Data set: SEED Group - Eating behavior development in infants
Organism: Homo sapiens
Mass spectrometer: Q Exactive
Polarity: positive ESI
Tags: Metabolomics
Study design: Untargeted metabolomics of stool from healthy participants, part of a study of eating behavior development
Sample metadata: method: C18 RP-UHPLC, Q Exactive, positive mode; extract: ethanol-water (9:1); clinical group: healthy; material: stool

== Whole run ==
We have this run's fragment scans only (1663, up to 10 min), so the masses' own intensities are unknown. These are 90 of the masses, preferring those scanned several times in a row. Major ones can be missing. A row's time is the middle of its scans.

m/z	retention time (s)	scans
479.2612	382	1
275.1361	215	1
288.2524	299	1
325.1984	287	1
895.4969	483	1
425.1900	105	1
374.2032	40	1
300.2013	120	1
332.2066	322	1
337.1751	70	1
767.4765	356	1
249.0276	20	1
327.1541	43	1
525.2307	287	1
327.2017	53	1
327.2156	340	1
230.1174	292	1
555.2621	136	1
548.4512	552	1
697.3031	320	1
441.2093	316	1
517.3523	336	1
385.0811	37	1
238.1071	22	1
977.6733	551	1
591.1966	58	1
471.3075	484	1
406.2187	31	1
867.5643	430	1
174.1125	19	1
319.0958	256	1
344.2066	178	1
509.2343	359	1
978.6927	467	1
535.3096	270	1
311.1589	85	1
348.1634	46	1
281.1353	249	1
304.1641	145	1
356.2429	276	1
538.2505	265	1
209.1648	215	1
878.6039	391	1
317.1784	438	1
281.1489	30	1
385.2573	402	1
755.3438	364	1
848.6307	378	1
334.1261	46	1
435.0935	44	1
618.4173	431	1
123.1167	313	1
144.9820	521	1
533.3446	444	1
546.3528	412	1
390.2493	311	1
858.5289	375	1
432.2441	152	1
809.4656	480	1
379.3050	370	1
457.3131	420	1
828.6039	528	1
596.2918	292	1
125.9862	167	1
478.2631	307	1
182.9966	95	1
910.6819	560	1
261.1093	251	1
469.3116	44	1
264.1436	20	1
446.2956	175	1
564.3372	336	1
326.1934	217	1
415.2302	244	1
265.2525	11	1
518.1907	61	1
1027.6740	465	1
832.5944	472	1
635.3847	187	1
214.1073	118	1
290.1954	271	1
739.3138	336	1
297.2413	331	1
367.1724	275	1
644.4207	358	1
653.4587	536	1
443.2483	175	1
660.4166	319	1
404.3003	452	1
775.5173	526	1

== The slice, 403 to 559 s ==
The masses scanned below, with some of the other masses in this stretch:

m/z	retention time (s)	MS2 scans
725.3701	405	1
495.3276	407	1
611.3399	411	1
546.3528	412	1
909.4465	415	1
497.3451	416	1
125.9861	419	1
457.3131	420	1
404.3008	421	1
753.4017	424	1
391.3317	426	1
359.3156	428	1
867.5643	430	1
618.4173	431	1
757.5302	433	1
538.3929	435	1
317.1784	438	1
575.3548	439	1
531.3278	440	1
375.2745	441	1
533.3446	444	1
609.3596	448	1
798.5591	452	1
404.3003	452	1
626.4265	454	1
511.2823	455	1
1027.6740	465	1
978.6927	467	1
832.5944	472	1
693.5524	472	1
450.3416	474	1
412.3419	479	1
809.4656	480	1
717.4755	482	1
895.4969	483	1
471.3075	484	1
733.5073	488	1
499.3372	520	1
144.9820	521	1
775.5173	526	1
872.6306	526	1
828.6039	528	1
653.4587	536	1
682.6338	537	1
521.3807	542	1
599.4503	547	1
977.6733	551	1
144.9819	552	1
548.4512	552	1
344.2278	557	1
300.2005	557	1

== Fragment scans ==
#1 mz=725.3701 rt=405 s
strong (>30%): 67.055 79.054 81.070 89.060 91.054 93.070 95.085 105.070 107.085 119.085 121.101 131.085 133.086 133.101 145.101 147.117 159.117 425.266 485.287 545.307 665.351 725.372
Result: Level 4: C37H56O14 | [M+H]+.
Peak assignments:
  m/z 725.372 C37H57O14+ (precursor)
  m/z 665.351 C35H53O12+ loss of C2H4O2
  m/z 485.287 C29H41O6+
  m/z 159.117 C12H15+
  m/z 147.117 C11H15+
  m/z 145.101 C11H13+
  m/z 131.085 C10H11+
  m/z 121.101 C9H13+
  m/z 119.085 C9H11+
  m/z 107.085 C8H11+
  m/z 105.070 C8H9+
  m/z 95.085 C7H11+
  m/z 93.070 C7H9+
  m/z 91.054 C7H7+
  m/z 89.060 C4H9O2+
  m/z 81.070 C6H9+
  m/z 79.054 C6H7+
  m/z 67.055 C5H7+

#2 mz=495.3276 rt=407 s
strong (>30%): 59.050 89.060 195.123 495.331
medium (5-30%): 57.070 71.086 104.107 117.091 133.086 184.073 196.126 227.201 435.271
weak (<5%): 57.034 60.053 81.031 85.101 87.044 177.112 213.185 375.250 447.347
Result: Low-mass fragments fit 117.091 C6H13O2+, 104.107 C5H14NO+, 89.060 C4H9O2+, 87.044 C4H7O2+, 85.101 C6H13+, 71.086 C5H11+, 59.050 C3H7O+, 57.070 C4H9+, 57.034 C3H5O+. Formula candidates: C23H47N2O9+, score 0.28. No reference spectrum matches.

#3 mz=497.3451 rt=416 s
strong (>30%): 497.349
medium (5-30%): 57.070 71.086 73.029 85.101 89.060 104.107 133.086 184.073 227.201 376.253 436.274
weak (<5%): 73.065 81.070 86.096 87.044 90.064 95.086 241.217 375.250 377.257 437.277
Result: Low-mass fragments fit 104.107 C5H14NO+, 95.086 C7H11+, 89.060 C4H9O2+, 87.044 C4H7O2+, 86.096 C5H12N+, 85.101 C6H13+, 81.070 C6H9+, 73.065 C4H9O+, 73.029 C3H5O2+, 71.086 C5H11+, 57.070 C4H9+. Formula: undetermined. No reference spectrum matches.

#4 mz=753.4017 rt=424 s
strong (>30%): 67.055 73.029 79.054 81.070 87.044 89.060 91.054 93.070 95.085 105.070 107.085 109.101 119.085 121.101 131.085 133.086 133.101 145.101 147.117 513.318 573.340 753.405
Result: Formula C39H60O14 ([M+H]+), rings plus double bonds: 10. No structure assigned.
Peak assignments:
  m/z 753.405 C39H61O14+ (precursor)
  m/z 573.340 C33H49O8+ loss of C6H12O6
  m/z 513.318 C31H45O6+
  m/z 147.117 C11H15+
  m/z 145.101 C11H13+
  m/z 131.085 C10H11+
  m/z 121.101 C9H13+
  m/z 119.085 C9H11+
  m/z 109.101 C8H13+
  m/z 107.085 C8H11+
  m/z 105.070 C8H9+
  m/z 95.085 C7H11+
  m/z 93.070 C7H9+
  m/z 91.054 C7H7+
  m/z 89.060 C4H9O2+
  m/z 87.044 C4H7O2+
  m/z 81.070 C6H9+
  m/z 79.054 C6H7+
  m/z 73.029 C3H5O2+
  m/z 67.055 C5H7+

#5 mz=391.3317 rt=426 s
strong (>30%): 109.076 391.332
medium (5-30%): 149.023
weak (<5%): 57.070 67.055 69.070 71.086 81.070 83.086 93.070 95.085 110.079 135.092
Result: Ion formula probably C27H44Na+. This ion alone may not settle the call. Much of the strong signal is not assigned to this ion.

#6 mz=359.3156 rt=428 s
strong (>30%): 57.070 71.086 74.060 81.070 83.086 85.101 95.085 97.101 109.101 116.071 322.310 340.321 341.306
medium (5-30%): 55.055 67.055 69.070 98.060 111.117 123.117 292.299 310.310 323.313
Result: Composition C21H43O4+; not identified further.
Peak assignments:
  m/z 341.306 C21H41O3+ loss of H2O
  m/z 123.117 C9H15+
  m/z 111.117 C8H15+
  m/z 109.101 C8H13+
  m/z 97.101 C7H13+
  m/z 95.085 C7H11+
  m/z 85.101 C6H13+
  m/z 83.086 C6H11+
  m/z 81.070 C6H9+
  m/z 71.086 C5H11+
  m/z 69.070 C5H9+
  m/z 67.055 C5H7+
  m/z 57.070 C4H9+
  m/z 55.055 C4H7+

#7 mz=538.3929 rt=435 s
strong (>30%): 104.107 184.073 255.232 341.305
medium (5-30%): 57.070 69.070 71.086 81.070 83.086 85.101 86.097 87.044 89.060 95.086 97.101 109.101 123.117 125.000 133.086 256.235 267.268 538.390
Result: Low-mass fragments fit 123.117 C9H15+, 109.101 C8H13+, 104.107 C5H14NO+, 97.101 C7H13+, 95.086 C7H11+, 89.060 C4H9O2+, 87.044 C4H7O2+, 86.097 C5H12N+, 85.101 C6H13+, 83.086 C6H11+, 81.070 C6H9+, 71.086 C5H11+, 69.070 C5H9+, 57.070 C4H9+. Formula candidates: C31H56NO4S+, score 0.15. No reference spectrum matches.

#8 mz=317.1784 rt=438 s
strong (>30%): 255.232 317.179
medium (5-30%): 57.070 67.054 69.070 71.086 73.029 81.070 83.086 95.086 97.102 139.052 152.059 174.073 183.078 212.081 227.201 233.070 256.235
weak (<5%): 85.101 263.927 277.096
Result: Low-mass fragments fit 97.102 C7H13+, 95.086 C7H11+, 83.086 C6H11+, 81.070 C6H9+, 73.029 C3H5O2+, 71.086 C5H11+, 69.070 C5H9+, 67.054 C5H7+, 57.070 C4H9+. Formula: undetermined. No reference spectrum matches.

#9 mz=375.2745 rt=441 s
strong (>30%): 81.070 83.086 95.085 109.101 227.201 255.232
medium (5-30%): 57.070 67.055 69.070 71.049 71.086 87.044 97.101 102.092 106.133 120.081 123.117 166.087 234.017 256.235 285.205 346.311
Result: Formula candidates: C20H39O6+, score 0.53; C21H35N4O2+, score 0.34. If right, neutral C20H38O6, [M+H]+. Assuming C20H39O6+: fragment formulas: 285.205 C16H29O4+, 255.232 C16H31O2+, 227.201 C14H27O2+, 123.117 C9H15+, 109.101 C8H13+, 97.101 C7H13+, 95.085 C7H11+, 87.044 C4H7O2+, 83.086 C6H11+, 81.070 C6H9+, 71.086 C5H11+, 71.049 C4H7O+, 69.070 C5H9+, 67.055 C5H7+, 57.070 C4H9+. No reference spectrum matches.

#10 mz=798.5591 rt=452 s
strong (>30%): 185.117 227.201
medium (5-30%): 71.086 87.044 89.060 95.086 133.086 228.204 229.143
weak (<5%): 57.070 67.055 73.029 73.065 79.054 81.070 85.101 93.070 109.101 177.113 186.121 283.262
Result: Ion C40H80NO14+, likely [M+NH4]+ of C40H76O14; structure open.
Possible structures for C40H76O14 [M+NH4]+ (probability):
  CCCCCCCCCCCC(=O)OCCOCCOCCOCCOCCOCCOCCOCCOCCOC(=O)CCCCCCCCC(=O)O (in silico) (0.15)
  none of these (0.85)
Peak assignments:
  m/z 229.143 C12H21O4+
  m/z 227.201 C14H27O2+
  m/z 185.117 C10H17O3+
  m/z 95.086 C7H11+
  m/z 89.060 C4H9O2+
  m/z 87.044 C4H7O2+
  m/z 73.029 C3H5O2+
  m/z 71.086 C5H11+
  m/z 57.070 C4H9+

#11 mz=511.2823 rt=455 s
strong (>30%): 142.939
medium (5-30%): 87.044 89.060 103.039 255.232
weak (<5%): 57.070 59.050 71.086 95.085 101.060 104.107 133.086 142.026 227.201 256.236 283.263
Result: Low-mass fragments fit 103.039 C4H7O3+, 89.060 C4H9O2+, 87.044 C4H7O2+. Formula: undetermined. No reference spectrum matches.

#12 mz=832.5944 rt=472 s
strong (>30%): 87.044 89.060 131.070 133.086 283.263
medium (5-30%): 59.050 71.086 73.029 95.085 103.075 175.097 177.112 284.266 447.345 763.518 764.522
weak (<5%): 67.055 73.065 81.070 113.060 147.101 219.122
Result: Low-mass fragments fit 131.070 C6H11O3+, 103.075 C5H11O2+, 95.085 C7H11+, 89.060 C4H9O2+, 87.044 C4H7O2+, 73.029 C3H5O2+, 71.086 C5H11+, 59.050 C3H7O+. Formula: undetermined. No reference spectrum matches.

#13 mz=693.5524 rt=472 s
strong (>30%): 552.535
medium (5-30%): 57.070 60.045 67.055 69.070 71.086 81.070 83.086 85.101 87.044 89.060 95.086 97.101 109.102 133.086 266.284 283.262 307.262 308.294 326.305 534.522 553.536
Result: Ion C37H78N2O7P+, likely [M+H]+ of C37H77N2O7P; structure open. A better scan would help confirm this.
Peak assignments:
  m/z 552.535 C35H70NO3+ loss of C2H8NO4P
  m/z 534.522 C35H68NO2+
  m/z 326.305 C20H40NO2+
  m/z 308.294 C20H38NO+
  m/z 307.262 C20H35O2+
  m/z 283.262 C18H35O2+
  m/z 266.284 C18H36N+
  m/z 109.102 C8H13+
  m/z 97.101 C7H13+
  m/z 95.086 C7H11+
  m/z 87.044 C4H7O2+
  m/z 85.101 C6H13+
  m/z 83.086 C6H11+
  m/z 81.070 C6H9+
  m/z 71.086 C5H11+
  m/z 69.070 C5H9+
  m/z 67.055 C5H7+
  m/z 60.045 C2H6NO+
  m/z 57.070 C4H9+

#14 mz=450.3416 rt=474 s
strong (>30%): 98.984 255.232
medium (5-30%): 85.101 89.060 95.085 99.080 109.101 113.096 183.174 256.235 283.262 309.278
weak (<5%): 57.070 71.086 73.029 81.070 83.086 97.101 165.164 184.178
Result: Ion formula probably C23H48NO7+. This ion alone may not settle the call.
Peak assignments:
  m/z 309.278 C20H37O2+
  m/z 283.262 C18H35O2+ loss of C5H13NO5
  m/z 255.232 C16H31O2+ loss of C7H17NO5
  m/z 183.174 C12H23O+
  m/z 113.096 C7H13O+
  m/z 109.101 C8H13+
  m/z 99.080 C6H11O+
  m/z 95.085 C7H11+
  m/z 89.060 C4H9O2+
  m/z 85.101 C6H13+
  m/z 71.086 C5H11+
  m/z 57.070 C4H9+

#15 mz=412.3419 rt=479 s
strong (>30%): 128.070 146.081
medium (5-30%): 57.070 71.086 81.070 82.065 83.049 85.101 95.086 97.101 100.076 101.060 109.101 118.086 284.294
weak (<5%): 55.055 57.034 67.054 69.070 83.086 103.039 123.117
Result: Composition C24H46NO4+; not identified further.
Peak assignments:
  m/z 284.294 C18H38NO+ loss of C6H8O3
  m/z 146.081 C6H12NO3+
  m/z 128.070 C6H10NO2+
  m/z 118.086 C5H12NO2+
  m/z 109.101 C8H13+
  m/z 101.060 C5H9O2+
  m/z 100.076 C5H10NO+
  m/z 97.101 C7H13+
  m/z 95.086 C7H11+
  m/z 85.101 C6H13+
  m/z 83.086 C6H11+
  m/z 83.049 C5H7O+
  m/z 82.065 C5H8N+
  m/z 81.070 C6H9+
  m/z 71.086 C5H11+
  m/z 57.070 C4H9+

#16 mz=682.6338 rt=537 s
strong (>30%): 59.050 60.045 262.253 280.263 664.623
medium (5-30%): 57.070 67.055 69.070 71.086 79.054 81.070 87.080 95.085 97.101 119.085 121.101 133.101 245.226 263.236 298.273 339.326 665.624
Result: Ion C42H84NO5+, likely [M+H]+ of C42H83NO5; structure open.
Peak assignments:
  m/z 664.623 C42H82NO4+ loss of H2O
  m/z 339.326 C22H43O2+
  m/z 298.273 C18H36NO2+
  m/z 280.263 C18H34NO+
  m/z 263.236 C18H31O+
  m/z 262.253 C18H32N+
  m/z 245.226 C18H29+
  m/z 121.101 C9H13+
  m/z 119.085 C9H11+
  m/z 97.101 C7H13+
  m/z 95.085 C7H11+
  m/z 87.080 C5H11O+
  m/z 81.070 C6H9+
  m/z 79.054 C6H7+
  m/z 71.086 C5H11+
  m/z 69.070 C5H9+
  m/z 67.055 C5H7+
  m/z 60.045 C2H6NO+
  m/z 59.050 C3H7O+
  m/z 57.070 C4H9+

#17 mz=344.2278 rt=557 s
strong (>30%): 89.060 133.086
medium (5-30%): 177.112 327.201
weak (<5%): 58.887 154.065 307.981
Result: C14H30O8, seen as [M+NH4]+; assigned to heptaethylene glycol, OCCOCCOCCOCCOCCOCCOCCO.
Possible structures for C14H30O8 [M+NH4]+ (probability):
  heptaethylene glycol, OCCOCCOCCOCCOCCOCCOCCO (0.96)
  none of these (0.04)
Peak assignments:
  m/z 327.201 C14H31O8+ loss of NH3
  m/z 177.112 C8H17O4+ (*CCOCCOCCOCCO)
  m/z 89.060 C4H9O2+ (*CCOCCO)

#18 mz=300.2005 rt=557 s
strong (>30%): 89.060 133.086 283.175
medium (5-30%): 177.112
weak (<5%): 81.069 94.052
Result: C12H26O7, seen as [M+NH4]+; assigned to Hexaethylene glycol, OCCOCCOCCOCCOCCOCCO.
Possible structures for C12H26O7 [M+NH4]+ (probability):
  Hexaethylene glycol, OCCOCCOCCOCCOCCOCCO (0.94)
  none of these (0.06)
Peak assignments:
  m/z 283.175 C12H27O7+ loss of NH3
  m/z 89.060 C4H9O2+ (*CCOCCO)

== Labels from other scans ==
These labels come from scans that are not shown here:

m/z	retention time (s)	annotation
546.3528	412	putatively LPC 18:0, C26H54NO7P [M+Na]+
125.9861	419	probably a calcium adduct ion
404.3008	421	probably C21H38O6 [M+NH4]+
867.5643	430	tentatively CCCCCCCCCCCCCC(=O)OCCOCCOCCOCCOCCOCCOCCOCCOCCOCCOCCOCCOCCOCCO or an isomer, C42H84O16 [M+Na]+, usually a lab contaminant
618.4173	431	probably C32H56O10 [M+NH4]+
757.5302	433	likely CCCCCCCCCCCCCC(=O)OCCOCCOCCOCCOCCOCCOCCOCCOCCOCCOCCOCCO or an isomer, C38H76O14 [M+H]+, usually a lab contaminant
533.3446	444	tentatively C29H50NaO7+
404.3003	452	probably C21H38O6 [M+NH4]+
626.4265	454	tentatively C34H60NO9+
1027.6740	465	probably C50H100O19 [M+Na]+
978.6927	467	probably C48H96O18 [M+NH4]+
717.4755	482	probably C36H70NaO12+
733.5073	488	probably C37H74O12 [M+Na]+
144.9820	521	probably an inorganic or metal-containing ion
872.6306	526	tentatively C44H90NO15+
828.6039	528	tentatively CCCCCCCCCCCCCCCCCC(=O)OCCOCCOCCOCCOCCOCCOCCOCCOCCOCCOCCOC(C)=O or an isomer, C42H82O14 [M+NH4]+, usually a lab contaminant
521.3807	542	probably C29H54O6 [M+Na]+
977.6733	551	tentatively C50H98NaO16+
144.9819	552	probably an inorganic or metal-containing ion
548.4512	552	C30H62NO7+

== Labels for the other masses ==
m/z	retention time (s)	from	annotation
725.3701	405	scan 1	probably C37H56O14 [M+H]+
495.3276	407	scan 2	no label
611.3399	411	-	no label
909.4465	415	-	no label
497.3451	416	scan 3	no label
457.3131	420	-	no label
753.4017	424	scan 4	probably C39H60O14 [M+H]+
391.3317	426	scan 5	tentatively C27H44Na+ (the spectrum may be mixed)
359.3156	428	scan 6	C21H43O4+
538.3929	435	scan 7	no label
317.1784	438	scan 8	no label
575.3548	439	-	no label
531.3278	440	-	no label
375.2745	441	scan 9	no label
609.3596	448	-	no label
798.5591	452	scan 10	probably C40H76O14 [M+NH4]+
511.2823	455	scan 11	no label
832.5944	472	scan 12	no label
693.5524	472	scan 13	probably C37H77N2O7P [M+H]+
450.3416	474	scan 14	tentatively C23H48NO7+
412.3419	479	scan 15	C24H46NO4+
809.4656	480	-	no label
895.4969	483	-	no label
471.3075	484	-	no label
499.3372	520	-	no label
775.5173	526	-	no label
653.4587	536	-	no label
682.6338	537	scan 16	probably C42H83NO5 [M+H]+
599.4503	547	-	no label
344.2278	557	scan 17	heptaethylene glycol, C14H30O8 [M+NH4]+, usually a lab contaminant
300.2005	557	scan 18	Hexaethylene glycol, C12H26O7 [M+NH4]+, usually a lab contaminant